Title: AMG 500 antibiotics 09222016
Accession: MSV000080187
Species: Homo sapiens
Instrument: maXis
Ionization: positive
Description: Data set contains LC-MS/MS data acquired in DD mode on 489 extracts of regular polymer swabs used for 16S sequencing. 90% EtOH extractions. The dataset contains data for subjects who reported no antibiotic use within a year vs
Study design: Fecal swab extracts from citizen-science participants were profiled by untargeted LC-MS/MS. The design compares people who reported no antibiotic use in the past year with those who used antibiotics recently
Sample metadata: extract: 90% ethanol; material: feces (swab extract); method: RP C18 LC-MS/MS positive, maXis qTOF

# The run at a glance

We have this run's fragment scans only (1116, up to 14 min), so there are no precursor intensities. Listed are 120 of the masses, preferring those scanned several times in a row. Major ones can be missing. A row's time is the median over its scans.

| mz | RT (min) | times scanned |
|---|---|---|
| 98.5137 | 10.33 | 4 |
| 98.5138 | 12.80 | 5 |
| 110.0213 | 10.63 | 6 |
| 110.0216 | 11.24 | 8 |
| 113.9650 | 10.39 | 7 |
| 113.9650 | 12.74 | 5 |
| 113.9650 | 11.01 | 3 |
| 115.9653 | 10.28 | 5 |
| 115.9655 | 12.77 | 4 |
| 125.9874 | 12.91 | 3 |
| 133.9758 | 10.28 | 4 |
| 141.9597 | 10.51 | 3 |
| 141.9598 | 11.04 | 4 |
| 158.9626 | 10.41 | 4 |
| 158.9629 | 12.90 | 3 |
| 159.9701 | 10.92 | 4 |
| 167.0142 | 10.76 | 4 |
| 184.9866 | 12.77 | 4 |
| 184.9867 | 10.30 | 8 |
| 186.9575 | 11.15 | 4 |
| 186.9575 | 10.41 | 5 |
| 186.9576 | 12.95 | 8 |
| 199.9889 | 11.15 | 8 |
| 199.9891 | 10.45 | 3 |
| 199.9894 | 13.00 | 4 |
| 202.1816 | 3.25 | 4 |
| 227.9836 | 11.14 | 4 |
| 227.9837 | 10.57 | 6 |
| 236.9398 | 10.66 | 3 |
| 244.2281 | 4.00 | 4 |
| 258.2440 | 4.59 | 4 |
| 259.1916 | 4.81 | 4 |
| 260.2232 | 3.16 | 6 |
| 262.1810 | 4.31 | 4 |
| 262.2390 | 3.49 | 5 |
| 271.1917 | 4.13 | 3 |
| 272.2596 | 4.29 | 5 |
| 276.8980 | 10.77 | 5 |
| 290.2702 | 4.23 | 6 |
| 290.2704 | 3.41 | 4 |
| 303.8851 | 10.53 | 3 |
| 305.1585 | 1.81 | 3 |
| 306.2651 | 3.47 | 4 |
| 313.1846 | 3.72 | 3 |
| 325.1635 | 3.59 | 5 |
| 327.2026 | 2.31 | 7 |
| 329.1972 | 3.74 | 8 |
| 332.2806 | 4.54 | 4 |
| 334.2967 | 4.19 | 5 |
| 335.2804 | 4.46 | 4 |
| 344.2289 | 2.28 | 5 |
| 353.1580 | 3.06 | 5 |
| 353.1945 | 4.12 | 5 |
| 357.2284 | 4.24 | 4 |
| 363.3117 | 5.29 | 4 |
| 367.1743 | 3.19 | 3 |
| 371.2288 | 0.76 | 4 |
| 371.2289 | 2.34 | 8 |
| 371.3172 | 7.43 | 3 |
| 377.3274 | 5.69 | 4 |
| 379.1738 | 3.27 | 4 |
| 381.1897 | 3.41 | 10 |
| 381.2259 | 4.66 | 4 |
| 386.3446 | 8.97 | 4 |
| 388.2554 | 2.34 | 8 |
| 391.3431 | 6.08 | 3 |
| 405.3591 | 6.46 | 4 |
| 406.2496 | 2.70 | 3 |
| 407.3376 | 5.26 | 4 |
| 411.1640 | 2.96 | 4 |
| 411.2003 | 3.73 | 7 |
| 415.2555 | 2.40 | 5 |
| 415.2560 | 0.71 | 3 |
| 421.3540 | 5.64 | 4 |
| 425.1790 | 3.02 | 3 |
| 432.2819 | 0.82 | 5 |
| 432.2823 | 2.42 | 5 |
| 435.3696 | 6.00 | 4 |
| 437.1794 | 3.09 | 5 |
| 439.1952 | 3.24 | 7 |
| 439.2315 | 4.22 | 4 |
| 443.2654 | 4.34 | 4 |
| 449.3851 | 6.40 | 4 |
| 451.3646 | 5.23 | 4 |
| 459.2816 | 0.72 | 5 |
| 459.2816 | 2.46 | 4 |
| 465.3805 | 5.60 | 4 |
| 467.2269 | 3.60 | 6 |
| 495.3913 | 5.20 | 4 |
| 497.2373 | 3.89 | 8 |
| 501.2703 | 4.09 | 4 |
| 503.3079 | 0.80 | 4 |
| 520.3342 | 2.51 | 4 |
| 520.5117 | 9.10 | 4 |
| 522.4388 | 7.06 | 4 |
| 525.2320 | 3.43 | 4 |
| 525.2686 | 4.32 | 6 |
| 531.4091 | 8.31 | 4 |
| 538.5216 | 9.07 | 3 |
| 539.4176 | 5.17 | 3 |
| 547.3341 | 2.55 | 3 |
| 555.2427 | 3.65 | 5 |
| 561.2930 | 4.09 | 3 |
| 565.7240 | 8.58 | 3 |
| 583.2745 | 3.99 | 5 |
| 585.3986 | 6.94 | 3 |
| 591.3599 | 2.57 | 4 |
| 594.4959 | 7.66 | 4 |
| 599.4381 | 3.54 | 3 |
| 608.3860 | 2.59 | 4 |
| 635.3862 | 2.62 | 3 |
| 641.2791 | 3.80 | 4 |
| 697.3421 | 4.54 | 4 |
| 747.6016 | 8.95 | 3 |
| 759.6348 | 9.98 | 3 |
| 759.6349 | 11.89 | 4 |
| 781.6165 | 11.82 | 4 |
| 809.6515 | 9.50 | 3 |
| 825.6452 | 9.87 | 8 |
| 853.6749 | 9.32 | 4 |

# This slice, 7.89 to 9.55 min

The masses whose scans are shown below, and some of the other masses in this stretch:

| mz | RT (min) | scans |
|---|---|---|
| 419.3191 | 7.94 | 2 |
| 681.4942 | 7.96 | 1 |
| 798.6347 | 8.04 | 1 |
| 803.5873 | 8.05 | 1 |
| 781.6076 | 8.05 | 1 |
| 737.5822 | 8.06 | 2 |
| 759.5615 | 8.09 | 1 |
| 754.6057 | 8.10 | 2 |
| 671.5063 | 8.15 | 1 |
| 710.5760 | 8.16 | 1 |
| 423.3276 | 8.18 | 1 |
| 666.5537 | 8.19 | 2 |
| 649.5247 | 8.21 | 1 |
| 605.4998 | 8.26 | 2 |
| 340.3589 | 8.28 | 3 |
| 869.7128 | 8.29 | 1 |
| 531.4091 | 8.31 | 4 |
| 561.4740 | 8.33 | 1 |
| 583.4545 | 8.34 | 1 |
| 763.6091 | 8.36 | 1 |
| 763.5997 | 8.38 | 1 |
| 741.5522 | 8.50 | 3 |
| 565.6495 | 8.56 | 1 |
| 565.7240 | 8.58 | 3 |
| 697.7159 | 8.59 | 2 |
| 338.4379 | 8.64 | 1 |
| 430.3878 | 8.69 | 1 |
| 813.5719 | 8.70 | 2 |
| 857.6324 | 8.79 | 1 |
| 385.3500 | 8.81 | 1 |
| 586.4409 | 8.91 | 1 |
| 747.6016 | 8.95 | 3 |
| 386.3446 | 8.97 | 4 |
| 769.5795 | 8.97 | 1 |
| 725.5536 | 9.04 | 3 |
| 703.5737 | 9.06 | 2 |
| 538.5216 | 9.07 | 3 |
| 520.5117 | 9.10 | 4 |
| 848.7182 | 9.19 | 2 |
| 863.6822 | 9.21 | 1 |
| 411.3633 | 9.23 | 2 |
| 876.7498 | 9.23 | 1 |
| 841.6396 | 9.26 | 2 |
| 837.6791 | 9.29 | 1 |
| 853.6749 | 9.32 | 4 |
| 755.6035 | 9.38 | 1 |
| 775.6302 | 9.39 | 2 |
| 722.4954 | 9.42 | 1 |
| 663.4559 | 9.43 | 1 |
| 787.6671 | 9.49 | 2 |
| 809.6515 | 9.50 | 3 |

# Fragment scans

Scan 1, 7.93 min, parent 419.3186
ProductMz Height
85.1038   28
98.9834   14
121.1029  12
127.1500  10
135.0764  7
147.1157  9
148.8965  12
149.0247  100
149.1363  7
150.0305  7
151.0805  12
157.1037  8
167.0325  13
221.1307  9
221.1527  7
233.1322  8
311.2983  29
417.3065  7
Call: C26H43O4+; most likely C26H42O4 as [M+H]+. No structure assigned. This scan alone may not settle the call. Confidence 0.73.
Ranked candidates for C26H42O4 [M+H]+:
  Diisononyl phthalate, CC(C)CCCCCCOC(=O)c1ccccc1C(=O)OCCCCCCC(C)C (0.15)
  Octyl decyl phthalate, CCCCCCCCCCOC(=O)c1ccccc1C(=O)OCCCCCCCC (0.05)
  Bis(3,5,5-trimethylhexyl) phthalate, CC(CCOC(=O)c1ccccc1C(=O)OCCC(C)CC(C)(C)C)CC(C)(C)C (0.04)
  bis(3,4,4-trimethylhexyl) benzene-1,2-dicarboxylate, CCC(C)(C)C(C)CCOC(=O)c1ccccc1C(=O)OCCC(C)C(C)(C)CC (0.03)
  bis(4,5,5-trimethylhexyl) benzene-1,2-dicarboxylate, CC(CCCOC(=O)c1ccccc1C(=O)OCCCC(C)C(C)(C)C)C(C)(C)C (0.03)
  none of these (0.70)
Assigned peaks:
  311.2983 C20H39O2+
  149.0247 C8H5O3+
  127.1500 C9H19+
  121.1029 C9H13+

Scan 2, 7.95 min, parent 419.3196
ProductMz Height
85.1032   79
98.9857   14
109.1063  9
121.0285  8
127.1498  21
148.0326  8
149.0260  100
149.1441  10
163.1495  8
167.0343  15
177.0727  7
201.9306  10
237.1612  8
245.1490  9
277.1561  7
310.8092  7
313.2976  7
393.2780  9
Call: Fragments with one fitting formula: 163.1495 C12H19+, 127.1498 C9H19+. No confident formula. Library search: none.

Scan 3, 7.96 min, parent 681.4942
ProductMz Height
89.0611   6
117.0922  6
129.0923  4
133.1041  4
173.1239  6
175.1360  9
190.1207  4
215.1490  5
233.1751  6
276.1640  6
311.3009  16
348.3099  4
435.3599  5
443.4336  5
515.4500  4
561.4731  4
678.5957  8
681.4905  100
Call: Fragments with one fitting formula: 89.0611 C4H9O2+. Commonly read as 89.0611 (polyethylene glycol unit), though other structures fit. No confident formula. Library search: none.

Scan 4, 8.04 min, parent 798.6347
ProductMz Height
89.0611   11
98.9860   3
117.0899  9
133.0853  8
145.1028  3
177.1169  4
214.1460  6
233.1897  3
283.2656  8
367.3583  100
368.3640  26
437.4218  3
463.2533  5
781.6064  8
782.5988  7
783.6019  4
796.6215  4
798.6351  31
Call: C42H88NO12+; most likely C42H84O12 as [M+NH4]+. No structure assigned. Confidence 0.90.
Ranked candidates for C42H84O12 [M+NH4]+:
  CCCCCCCCCCCCCCCCCCCCCC(=O)OCCOCCOCCOCCOCCOCCOCCOCCOCCOCCO (in silico) (0.20)
  none of these (0.80)
Assigned peaks:
  798.6351 C42H88NO12+ precursor
  781.6064 C42H85O12+ (loss of NH3)
  367.3583 C24H47O2+
  283.2656 C18H35O2+
  214.1460 C11H20NO3+

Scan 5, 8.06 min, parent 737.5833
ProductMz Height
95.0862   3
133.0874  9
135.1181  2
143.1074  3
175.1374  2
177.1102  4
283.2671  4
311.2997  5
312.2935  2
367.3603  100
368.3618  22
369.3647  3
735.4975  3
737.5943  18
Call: Tentative composition C40H81O11+. Confidence 0.83.
Assigned peaks:
  367.3603 C24H47O2+
  283.2671 C18H35O2+

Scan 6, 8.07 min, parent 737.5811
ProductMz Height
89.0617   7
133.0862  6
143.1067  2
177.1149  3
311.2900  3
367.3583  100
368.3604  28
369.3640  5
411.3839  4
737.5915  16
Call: Tentative composition C40H81O11+. This ion alone may not settle the call. Confidence 0.56.
Assigned peaks:
  737.5915 C40H81O11+ precursor
  367.3583 C24H47O2+

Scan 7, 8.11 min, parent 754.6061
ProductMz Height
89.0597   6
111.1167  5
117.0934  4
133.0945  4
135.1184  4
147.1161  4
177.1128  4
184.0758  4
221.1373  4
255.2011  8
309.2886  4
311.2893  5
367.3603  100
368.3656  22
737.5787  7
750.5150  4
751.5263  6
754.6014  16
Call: C40H84NO11+; most likely C40H80O11 as [M+NH4]+. No structure assigned. This scan alone may not settle the call. Confidence 0.90.
Ranked candidates for C40H80O11 [M+NH4]+:
  CCCCCCCCCCCCCCCCCCCCCC(=O)OCCOCCOCCOCCOCCOCCOCCOCCOCCO (in silico) (0.16)
  none of these (0.84)
Assigned peaks:
  754.6014 C40H84NO11+ precursor
  737.5787 C40H81O11+ (loss of NH3)
  367.3603 C24H47O2+
  111.1167 C8H15+

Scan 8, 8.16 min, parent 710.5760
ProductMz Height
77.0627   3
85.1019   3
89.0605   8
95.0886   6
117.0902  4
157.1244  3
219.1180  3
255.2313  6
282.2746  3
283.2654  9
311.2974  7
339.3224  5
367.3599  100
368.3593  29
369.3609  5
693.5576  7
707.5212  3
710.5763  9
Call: Tentatively CCCCCCCCCCCCCCCCCCCCCC(=O)OCCOCCOCCOCCOCCOCCOCCOCCO or a related isomer (C38H76O10, [M+NH4]+). This scan alone may not settle the call. Confidence 0.60.
Assigned peaks:
  710.5763 C38H80NO10+ precursor
  693.5576 C38H77O10+ (loss of NH3)
  367.3599 C24H47O2+
  311.2974 C20H39O2+
  283.2654 C18H35O2+

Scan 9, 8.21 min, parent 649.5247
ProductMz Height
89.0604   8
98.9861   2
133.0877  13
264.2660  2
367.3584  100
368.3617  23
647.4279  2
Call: Fragments with one fitting formula: 133.0877 C6H13O3+, 89.0604 C4H9O2+. No confident formula. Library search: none.

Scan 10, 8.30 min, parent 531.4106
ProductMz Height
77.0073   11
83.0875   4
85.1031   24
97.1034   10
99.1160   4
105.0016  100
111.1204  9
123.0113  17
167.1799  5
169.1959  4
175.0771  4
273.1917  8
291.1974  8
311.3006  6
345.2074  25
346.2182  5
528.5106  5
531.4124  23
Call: [M+H]+ of C30H58O5S; probably CCCCCCCCCCCCOC(=O)CCSCCC(=O)OCCCCCCC(O)CCCCC or a near isomer. This scan alone may not settle the call. Confidence 0.75.
Assigned peaks:
  531.4124 C30H59O5S+ precursor
  291.1974 C18H27O3+
  273.1917 C15H29O2S+
  169.1959 C12H25+
  167.1799 C12H23+
  123.0113 C3H7O3S+
  105.0016 C3H5O2S+

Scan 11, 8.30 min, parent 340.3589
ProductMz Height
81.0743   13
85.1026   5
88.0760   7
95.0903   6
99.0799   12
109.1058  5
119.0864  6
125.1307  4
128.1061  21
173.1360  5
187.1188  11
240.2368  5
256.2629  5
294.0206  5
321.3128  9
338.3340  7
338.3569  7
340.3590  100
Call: Tentative composition C22H46NO+. This scan alone may not settle the call.

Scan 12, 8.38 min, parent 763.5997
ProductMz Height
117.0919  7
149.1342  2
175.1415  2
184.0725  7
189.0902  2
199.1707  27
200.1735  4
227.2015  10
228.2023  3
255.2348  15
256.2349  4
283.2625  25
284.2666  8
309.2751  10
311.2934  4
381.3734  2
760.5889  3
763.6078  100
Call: Fragments with one fitting formula: 149.1342 C11H17+. No confident formula. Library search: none.

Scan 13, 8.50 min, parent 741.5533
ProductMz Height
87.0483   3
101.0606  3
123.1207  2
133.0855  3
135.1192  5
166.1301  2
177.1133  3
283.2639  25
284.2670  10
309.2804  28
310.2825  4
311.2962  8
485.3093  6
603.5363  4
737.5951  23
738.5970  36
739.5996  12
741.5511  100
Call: No confident formula. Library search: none.

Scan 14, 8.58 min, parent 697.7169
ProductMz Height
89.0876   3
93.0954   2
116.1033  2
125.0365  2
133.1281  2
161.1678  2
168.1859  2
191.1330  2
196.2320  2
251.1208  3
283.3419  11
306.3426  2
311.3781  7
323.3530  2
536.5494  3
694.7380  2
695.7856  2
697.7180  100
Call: No confident formula. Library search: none.

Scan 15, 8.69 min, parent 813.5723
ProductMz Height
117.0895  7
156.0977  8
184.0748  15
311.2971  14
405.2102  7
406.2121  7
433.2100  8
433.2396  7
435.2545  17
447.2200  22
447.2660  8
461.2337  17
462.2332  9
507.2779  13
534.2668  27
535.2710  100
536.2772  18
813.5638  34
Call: Tentative composition C53H73N4O3+.

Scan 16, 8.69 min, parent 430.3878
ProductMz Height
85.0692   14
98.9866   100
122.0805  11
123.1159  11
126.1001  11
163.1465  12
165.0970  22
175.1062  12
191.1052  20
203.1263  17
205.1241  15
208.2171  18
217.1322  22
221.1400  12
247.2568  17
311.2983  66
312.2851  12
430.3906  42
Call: No confident formula. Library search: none.

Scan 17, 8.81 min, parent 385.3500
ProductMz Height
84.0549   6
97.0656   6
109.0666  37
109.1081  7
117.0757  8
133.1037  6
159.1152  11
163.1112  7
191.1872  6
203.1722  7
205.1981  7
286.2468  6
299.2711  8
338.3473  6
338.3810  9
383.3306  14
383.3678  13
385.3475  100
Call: Fragments with one fitting formula: 109.0666 C7H9O+. No confident formula. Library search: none.

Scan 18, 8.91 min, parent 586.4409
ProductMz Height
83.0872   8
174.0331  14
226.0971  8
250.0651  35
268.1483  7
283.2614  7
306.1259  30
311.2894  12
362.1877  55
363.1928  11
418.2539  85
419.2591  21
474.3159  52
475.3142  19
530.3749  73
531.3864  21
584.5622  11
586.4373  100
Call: Fragments with one fitting formula: 83.0872 C6H11+. No confident formula. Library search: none.

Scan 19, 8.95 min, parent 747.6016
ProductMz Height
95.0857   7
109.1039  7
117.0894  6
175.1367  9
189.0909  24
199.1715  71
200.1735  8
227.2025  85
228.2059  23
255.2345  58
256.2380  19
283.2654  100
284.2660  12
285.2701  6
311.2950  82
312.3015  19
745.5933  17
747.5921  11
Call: Tentatively CCCCCCCCCCCCCCCC(=O)OCCOCCOCCOCCOCCOCCOCCOC(=O)CCCCCCCCCCC or a related isomer (C42H82O10, [M+H]+). Confidence 0.65.
Assigned peaks:
  311.2950 C20H39O2+
  283.2654 C18H35O2+
  255.2345 C16H31O2+
  227.2025 C14H27O2+
  199.1715 C12H23O2+
  95.0857 C7H11+

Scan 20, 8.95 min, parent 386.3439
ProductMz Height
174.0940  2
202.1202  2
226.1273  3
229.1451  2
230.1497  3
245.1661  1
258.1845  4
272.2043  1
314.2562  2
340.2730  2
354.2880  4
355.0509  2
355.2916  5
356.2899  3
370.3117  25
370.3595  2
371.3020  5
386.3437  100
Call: Ranked ion formulas (unconfirmed): C26H44NO+, score 0.18. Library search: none.

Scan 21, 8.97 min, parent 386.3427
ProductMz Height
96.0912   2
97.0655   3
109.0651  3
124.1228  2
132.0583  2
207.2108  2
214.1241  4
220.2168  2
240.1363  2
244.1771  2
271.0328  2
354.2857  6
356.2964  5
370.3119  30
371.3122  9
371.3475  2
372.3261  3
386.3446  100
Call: Tentative composition C26H44NO+. This scan alone may not settle the call. Confidence 0.71.
Assigned peaks:
  386.3446 C26H44NO+ precursor
  370.3119 C25H40NO+ (loss of CH4)
  356.2964 C24H38NO+ (loss of C2H6)
  109.0651 C7H9O+
  97.0655 C6H9O+

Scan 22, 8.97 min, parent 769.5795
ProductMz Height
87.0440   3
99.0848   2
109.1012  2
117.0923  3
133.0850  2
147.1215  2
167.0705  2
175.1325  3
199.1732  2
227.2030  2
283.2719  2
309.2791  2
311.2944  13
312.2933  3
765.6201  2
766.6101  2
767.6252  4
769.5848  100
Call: Appears at about the same time as scan 19, and the two masses fit one molecule, C42H82O10, as [M+H]+ there and [M+Na]+ here. Without that clue: Fragments with one fitting formula: 117.0923 C6H13O2+, 87.0440 C4H7O2+. No confident formula. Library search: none.

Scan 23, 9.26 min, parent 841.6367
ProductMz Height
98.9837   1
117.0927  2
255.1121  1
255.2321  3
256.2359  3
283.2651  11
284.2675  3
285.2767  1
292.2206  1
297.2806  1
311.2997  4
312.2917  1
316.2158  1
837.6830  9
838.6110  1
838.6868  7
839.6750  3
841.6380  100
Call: Fragments with one fitting formula: 117.0927 C6H13O2+. No confident formula. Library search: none.

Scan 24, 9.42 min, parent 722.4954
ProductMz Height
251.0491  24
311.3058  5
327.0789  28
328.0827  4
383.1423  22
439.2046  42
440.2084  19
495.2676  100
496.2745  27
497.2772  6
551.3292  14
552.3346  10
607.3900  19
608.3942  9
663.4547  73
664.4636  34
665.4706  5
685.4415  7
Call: Tentative composition C44H69NO5P+. Confidence 0.58.
Assigned peaks:
  665.4706 C42H66O4P+ (loss of C2H3NO)
  664.4636 C42H65O4P+•
  663.4547 C42H64O4P+ (loss of C2H5NO)
  551.3292 C34H48O4P+
  496.2745 C30H41O4P+•
  495.2676 C30H40O4P+
  439.2046 C26H32O4P+
  383.1423 C22H24O4P+
  327.0789 C18H16O4P+
  251.0491 C12H12O4P+

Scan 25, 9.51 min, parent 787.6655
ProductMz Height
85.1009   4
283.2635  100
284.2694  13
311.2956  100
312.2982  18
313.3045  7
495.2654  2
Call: Tentatively CCCCCCCCCCCCCCCCCC(=O)OCCOCCOCCOCCOCCOCCOC(=O)CCCCCCCCCCCCCCC or a related isomer (C46H90O9, [M+H]+). Confidence 0.65.
Assigned peaks:
  311.2956 C20H39O2+
  283.2635 C18H35O2+

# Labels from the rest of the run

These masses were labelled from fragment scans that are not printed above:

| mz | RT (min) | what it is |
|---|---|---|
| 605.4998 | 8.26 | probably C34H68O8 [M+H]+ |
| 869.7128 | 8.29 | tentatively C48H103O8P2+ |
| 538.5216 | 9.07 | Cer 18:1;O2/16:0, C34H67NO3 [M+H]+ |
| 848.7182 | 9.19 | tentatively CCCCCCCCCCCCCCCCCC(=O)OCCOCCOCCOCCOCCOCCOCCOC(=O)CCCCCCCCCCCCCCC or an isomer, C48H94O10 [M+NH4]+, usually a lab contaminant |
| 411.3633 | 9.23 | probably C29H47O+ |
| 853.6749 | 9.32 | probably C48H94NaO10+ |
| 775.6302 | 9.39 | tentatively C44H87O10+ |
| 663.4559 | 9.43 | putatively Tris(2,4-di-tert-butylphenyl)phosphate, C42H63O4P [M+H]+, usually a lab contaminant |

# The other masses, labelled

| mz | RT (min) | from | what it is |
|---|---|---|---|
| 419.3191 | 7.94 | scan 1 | probably C26H42O4 [M+H]+ |
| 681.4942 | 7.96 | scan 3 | unknown |
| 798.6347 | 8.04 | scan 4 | probably C42H84O12 [M+NH4]+ |
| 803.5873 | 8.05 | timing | probably [M+Na]+ of the molecule that gives 798.6347 (C42H84O12) |
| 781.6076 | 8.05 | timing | probably [M+H]+ of the molecule that gives 798.6347 (C42H84O12) |
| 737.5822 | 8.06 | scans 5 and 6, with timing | probably [M+H]+ of the molecule that gives 754.6057 (C40H80O11) |
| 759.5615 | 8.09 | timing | probably [M+Na]+ of the molecule that gives 754.6057 (C40H80O11) |
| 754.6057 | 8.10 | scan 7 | probably C40H80O11 [M+NH4]+ |
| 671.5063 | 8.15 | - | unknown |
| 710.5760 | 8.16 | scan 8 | tentatively CCCCCCCCCCCCCCCCCCCCCC(=O)OCCOCCOCCOCCOCCOCCOCCOCCO or an isomer, C38H76O10 [M+NH4]+, usually a lab contaminant |
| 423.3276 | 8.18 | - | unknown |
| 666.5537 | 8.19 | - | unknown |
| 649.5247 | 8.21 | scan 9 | unknown |
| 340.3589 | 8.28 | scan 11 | tentatively C22H46NO+ |
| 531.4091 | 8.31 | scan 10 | likely CCCCCCCCCCCCOC(=O)CCSCCC(=O)OCCCCCCC(O)CCCCC or an isomer, C30H58O5S [M+H]+, usually a lab contaminant |
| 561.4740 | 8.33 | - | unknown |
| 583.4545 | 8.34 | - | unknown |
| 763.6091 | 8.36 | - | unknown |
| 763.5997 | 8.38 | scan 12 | unknown |
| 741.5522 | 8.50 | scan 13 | unknown |
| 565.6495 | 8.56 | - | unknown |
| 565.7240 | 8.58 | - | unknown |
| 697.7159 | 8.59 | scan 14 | unknown |
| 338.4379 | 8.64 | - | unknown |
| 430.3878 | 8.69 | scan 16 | unknown |
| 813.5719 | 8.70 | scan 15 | tentatively C53H73N4O3+ |
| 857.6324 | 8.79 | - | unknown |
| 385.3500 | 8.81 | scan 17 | unknown |
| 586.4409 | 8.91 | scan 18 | unknown |
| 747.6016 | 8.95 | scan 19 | tentatively CCCCCCCCCCCCCCCC(=O)OCCOCCOCCOCCOCCOCCOCCOC(=O)CCCCCCCCCCC or an isomer, C42H82O10 [M+H]+, usually a lab contaminant |
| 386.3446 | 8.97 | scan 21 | tentatively C26H44NO+ |
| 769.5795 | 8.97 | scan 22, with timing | probably [M+Na]+ of the molecule that gives 747.6016 (C42H82O10), usually a lab contaminant |
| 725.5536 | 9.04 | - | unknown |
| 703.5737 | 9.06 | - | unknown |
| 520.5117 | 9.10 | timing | probably [M+H-H2O]+ of the molecule that gives 538.5216 (Cer 18:1;O2/16:0) |
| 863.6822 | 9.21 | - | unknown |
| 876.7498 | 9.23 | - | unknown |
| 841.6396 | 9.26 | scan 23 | unknown |
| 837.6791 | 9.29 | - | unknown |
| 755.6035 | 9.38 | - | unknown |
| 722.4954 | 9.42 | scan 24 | tentatively C44H69NO5P+ |
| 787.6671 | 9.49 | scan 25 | tentatively CCCCCCCCCCCCCCCCCC(=O)OCCOCCOCCOCCOCCOCCOC(=O)CCCCCCCCCCCCCCC or an isomer, C46H90O9 [M+H]+, usually a lab contaminant |
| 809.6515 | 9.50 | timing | probably [M+Na]+ of the molecule that gives 787.6671 (C46H90O9), usually a lab contaminant |

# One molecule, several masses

- At 8.04 min, 3 masses probably come from one molecule, C42H84O12: 798.6347 [M+NH4]+, 781.6076 [M+H]+ and 803.5873 [M+Na]+.
- At 8.10 min, 3 masses probably come from one molecule, C40H80O11: 754.6057 [M+NH4]+, 737.5822 [M+H]+ and 759.5615 [M+Na]+.
- At 8.95 min, 2 masses probably come from one molecule, tentatively CCCCCCCCCCCCCCCC(=O)OCCOCCOCCOCCOCCOCCOCCOC(=O)CCCCCCCCCCC or an isomer (C42H82O10), usually a lab contaminant: 747.6016 [M+H]+ and 769.5795 [M+Na]+.
- At 9.07 min, 2 masses probably come from one molecule, Cer 18:1;O2/16:0 (C34H67NO3): 538.5216 [M+H]+ and 520.5117 [M+H-H2O]+.
- At 9.49 min, 2 masses probably come from one molecule, tentatively CCCCCCCCCCCCCCCCCC(=O)OCCOCCOCCOCCOCCOCCOC(=O)CCCCCCCCCCCCCCC or an isomer (C46H90O9), usually a lab contaminant: 787.6671 [M+H]+ and 809.6515 [M+Na]+.